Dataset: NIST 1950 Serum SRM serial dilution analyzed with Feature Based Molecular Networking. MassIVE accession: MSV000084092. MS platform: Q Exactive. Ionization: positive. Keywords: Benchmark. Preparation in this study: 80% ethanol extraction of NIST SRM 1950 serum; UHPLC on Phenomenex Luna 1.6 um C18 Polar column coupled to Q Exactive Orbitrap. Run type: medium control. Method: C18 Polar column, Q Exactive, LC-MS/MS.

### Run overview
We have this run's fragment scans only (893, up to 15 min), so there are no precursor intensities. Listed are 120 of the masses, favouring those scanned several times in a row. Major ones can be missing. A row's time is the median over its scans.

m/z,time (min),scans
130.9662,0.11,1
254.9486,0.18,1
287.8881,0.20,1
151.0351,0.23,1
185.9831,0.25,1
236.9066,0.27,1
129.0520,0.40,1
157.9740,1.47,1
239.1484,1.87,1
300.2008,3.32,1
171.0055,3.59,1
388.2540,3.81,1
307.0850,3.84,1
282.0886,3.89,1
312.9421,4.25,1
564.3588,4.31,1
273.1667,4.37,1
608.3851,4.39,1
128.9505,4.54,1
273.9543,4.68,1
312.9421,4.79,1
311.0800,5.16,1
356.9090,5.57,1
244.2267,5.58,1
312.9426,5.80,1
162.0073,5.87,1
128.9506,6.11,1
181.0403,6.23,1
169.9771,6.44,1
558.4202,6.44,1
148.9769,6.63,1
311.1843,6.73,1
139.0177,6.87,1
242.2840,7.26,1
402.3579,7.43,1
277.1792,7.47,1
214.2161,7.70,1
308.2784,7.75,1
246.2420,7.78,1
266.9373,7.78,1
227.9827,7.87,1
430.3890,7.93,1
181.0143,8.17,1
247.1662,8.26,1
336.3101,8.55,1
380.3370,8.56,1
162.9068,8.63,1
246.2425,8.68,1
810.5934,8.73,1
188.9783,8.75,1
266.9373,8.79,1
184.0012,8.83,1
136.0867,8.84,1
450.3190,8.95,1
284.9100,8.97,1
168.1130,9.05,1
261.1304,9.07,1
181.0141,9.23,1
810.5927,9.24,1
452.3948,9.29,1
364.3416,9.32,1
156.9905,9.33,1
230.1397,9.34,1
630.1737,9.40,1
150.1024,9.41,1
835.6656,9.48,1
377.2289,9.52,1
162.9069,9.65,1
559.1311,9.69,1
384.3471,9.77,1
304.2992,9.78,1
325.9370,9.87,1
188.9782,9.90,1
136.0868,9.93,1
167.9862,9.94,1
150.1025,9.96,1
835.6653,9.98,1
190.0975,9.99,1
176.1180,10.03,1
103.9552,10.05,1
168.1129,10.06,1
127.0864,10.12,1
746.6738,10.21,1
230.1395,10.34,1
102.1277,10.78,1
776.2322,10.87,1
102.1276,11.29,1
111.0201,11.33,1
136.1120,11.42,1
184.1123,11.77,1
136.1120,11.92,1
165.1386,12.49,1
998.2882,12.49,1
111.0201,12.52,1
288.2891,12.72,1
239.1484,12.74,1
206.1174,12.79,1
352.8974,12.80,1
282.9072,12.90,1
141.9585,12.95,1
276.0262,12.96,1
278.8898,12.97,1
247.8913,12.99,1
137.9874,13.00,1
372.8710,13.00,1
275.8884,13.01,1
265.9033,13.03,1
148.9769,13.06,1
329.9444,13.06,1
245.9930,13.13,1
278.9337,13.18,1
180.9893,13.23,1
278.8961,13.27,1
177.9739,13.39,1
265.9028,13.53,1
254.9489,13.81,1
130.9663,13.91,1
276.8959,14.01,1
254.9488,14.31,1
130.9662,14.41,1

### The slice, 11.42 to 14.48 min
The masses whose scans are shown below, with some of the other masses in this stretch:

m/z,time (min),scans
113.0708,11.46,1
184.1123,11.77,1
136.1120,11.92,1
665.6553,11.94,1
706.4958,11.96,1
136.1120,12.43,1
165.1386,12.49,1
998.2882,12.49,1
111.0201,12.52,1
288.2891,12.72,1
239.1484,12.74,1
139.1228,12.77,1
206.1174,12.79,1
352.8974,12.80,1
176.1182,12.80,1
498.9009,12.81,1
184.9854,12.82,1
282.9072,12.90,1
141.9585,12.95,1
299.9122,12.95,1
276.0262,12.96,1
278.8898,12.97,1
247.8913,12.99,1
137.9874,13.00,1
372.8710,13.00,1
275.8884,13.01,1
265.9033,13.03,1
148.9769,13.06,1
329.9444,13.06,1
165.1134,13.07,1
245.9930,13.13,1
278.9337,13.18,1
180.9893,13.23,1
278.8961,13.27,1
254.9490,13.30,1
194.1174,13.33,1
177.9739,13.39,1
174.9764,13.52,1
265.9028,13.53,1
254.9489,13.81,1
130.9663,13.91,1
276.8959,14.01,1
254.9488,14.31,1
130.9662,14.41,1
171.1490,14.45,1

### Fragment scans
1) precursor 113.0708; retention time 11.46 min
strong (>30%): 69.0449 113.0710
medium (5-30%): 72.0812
[M+H]+ of C5H8N2O; best candidate, uncertain: OCCn1ccnc1. Estimated probability 0.56. Class: Azoles.
Fragment ions: 69.0449 C3H5N2+; 113.0710 C5H9N2O+ precursor
Chance of each structure for C5H8N2O [M+H]+: 0.56 OCCn1ccnc1; 0.44 other

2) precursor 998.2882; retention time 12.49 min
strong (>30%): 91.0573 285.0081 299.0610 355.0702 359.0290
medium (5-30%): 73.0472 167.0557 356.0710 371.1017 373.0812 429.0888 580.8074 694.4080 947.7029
Likely siloxane background ion. Estimated probability 0.95.

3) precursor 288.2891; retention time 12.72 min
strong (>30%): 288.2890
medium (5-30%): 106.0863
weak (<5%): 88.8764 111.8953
Composition C17H38NO2+; not identified further. Estimated probability 1.00.
Fragment ions: 106.0863 C4H12NO2+; 288.2890 C17H38NO2+ precursor

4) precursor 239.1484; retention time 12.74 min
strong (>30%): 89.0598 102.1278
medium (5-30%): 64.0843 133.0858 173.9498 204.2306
Likely pentaethylene glycol, OCCOCCOCCOCCOCCO (C10H22O6, [M+H]+). Estimated probability 0.77.
Fragment ions: 89.0598 C4H9O2+ from *CCOCCO; 133.0858 C6H13O3+ from *CCOCCOCCO
Chance of each structure for C10H22O6 [M+H]+: 0.77 pentaethylene glycol, OCCOCCOCCOCCOCCO; 0.23 other

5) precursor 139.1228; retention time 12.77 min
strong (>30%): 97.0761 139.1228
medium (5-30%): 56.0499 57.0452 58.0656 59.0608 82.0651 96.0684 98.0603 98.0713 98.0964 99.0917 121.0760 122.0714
Ion formula probably C8H15N2+. This spectrum alone may not be enough to confirm it. Estimated probability 0.83.
Fragment ions: 56.0499 C3H6N+; 57.0452 C2H5N2+; 58.0656 C3H8N+; 59.0608 C2H7N2+; 82.0651 C5H8N+; 97.0761 C5H9N2+; 98.0964 C6H12N+; 99.0917 C5H11N2+; 139.1228 C8H15N2+ precursor

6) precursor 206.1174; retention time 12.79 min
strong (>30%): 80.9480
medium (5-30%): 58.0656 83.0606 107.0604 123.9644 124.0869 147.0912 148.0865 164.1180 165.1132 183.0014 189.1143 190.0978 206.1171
Ion formula probably C12H16NO2+. This spectrum alone may not be enough to confirm it. Much of the strong signal is not assigned to this ion.

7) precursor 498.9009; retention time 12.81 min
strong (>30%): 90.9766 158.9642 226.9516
Likely salt cluster ion. Estimated probability 0.96.

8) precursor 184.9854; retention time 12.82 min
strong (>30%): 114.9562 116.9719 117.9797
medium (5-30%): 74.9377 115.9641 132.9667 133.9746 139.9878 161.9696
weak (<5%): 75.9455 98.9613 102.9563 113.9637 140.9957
Likely inorganic or metal-containing ion. Estimated probability 0.80.

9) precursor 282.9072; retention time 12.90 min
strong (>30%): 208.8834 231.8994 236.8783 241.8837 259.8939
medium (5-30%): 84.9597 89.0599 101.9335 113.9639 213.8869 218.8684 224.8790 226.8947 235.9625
Likely inorganic or metal-containing ion. Estimated probability 0.80.

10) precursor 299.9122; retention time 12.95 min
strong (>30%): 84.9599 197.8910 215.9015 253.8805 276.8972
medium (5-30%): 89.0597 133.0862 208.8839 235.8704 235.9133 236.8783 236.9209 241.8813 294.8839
Likely inorganic or metal-containing ion. Estimated probability 0.80.

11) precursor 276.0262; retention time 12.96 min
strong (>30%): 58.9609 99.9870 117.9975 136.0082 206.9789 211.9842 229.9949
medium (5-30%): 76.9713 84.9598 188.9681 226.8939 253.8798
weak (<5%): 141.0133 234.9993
Likely inorganic or metal-containing ion. Estimated probability 0.80.

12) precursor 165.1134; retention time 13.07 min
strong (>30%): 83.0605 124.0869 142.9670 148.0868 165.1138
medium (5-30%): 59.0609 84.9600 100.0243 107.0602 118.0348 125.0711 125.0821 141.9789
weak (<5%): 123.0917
Composition C8H13N4+; not identified further. Estimated probability 0.91.
Fragment ions: 59.0609 C2H7N2+; 83.0605 C4H7N2+; 107.0602 C6H7N2+; 123.0917 C7H11N2+; 124.0869 C6H10N3+; 125.0821 C5H9N4+; 148.0868 C8H10N3+; 165.1138 C8H13N4+ precursor

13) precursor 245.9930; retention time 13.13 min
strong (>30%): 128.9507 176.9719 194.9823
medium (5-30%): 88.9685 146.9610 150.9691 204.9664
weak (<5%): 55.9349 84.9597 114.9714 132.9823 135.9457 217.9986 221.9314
Likely inorganic or metal-containing ion. Estimated probability 0.80.

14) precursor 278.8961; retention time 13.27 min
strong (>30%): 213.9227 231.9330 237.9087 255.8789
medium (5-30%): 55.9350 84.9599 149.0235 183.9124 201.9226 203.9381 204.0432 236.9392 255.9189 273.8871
Likely inorganic or metal-containing ion. Estimated probability 0.80.

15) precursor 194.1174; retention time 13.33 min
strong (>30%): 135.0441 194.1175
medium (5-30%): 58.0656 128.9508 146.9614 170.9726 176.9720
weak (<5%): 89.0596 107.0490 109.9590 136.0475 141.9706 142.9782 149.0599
Composition C11H16NO2+; not identified further. A better scan would help confirm this. Estimated probability 0.97.
Fragment ions: 58.0656 C3H8N+; 107.0490 C7H7O+; 135.0441 C8H7O2+; 194.1175 C11H16NO2+ precursor
Chance of each structure: 0.05 4-[2-(methylamino)propyl]benzoic acid, CNC(C)Cc1ccc(C(=O)O)cc1 as [M+H]+; 0.05 3,4-Methylenedioxy-N-methylamphetamine (MDMA), CNC(C)Cc1ccc2c(c1)OCO2 as [M+H]+; 0.05 (4-carboxyphenyl)methyl-trimethylazanium, C[N+](C)(C)Cc1ccc(C(=O)O)cc1 as [M]+; 0.85 other

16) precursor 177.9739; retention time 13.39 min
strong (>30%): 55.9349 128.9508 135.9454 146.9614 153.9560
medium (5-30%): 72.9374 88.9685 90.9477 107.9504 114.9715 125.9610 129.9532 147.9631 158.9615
Likely inorganic or metal-containing ion. Estimated probability 0.80.

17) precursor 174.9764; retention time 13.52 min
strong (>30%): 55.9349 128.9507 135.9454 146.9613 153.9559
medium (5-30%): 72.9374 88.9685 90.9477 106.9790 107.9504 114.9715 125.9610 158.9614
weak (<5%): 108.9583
Likely inorganic or metal-containing ion. Estimated probability 0.80.

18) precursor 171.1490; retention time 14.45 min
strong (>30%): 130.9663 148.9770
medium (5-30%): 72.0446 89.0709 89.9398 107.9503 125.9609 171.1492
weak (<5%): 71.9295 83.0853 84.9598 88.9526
Ion formula probably C9H19N2O+. Much of the strong signal is not assigned to this ion.

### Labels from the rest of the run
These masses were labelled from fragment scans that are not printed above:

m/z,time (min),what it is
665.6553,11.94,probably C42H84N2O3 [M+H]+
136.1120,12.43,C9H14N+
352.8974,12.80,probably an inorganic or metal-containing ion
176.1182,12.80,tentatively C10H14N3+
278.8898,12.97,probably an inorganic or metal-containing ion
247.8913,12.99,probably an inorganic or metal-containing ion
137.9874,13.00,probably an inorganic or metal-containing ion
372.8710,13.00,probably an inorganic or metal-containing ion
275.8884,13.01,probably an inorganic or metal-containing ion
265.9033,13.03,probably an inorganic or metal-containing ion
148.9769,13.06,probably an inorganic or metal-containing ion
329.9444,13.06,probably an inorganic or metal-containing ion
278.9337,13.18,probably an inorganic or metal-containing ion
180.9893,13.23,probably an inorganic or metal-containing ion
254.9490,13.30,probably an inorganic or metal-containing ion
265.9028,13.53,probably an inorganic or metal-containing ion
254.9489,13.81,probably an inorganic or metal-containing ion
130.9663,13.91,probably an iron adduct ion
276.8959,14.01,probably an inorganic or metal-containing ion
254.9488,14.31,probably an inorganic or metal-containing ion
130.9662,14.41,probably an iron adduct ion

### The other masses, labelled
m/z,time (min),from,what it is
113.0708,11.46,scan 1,"tentatively OCCn1ccnc1, C5H8N2O [M+H]+"
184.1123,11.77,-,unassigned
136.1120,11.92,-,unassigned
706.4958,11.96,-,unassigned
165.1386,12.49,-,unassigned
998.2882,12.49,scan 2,probably a siloxane background ion
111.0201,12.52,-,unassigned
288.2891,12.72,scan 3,C17H38NO2+
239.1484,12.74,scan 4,"likely pentaethylene glycol, C10H22O6 [M+H]+, usually a lab contaminant"
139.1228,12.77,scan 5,tentatively C8H15N2+
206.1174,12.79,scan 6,tentatively C12H16NO2+ (the spectrum may be mixed)
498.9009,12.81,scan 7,probably a salt cluster ion
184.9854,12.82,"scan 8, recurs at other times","probably an inorganic or metal-containing ion (perhaps background, or a peak's tail)"
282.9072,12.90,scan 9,probably an inorganic or metal-containing ion
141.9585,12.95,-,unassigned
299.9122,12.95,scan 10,probably an inorganic or metal-containing ion
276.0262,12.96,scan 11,probably an inorganic or metal-containing ion
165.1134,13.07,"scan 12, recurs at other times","C8H13N4+ (perhaps background, or a peak's tail)"
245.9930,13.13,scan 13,probably an inorganic or metal-containing ion
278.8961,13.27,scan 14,probably an inorganic or metal-containing ion
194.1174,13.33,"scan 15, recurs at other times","probably C11H16NO2+ (perhaps background, or a peak's tail)"
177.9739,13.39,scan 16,probably an inorganic or metal-containing ion
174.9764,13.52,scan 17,probably an inorganic or metal-containing ion
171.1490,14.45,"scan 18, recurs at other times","tentatively C9H19N2O+ (the spectrum may be mixed) (perhaps background, or a peak's tail)"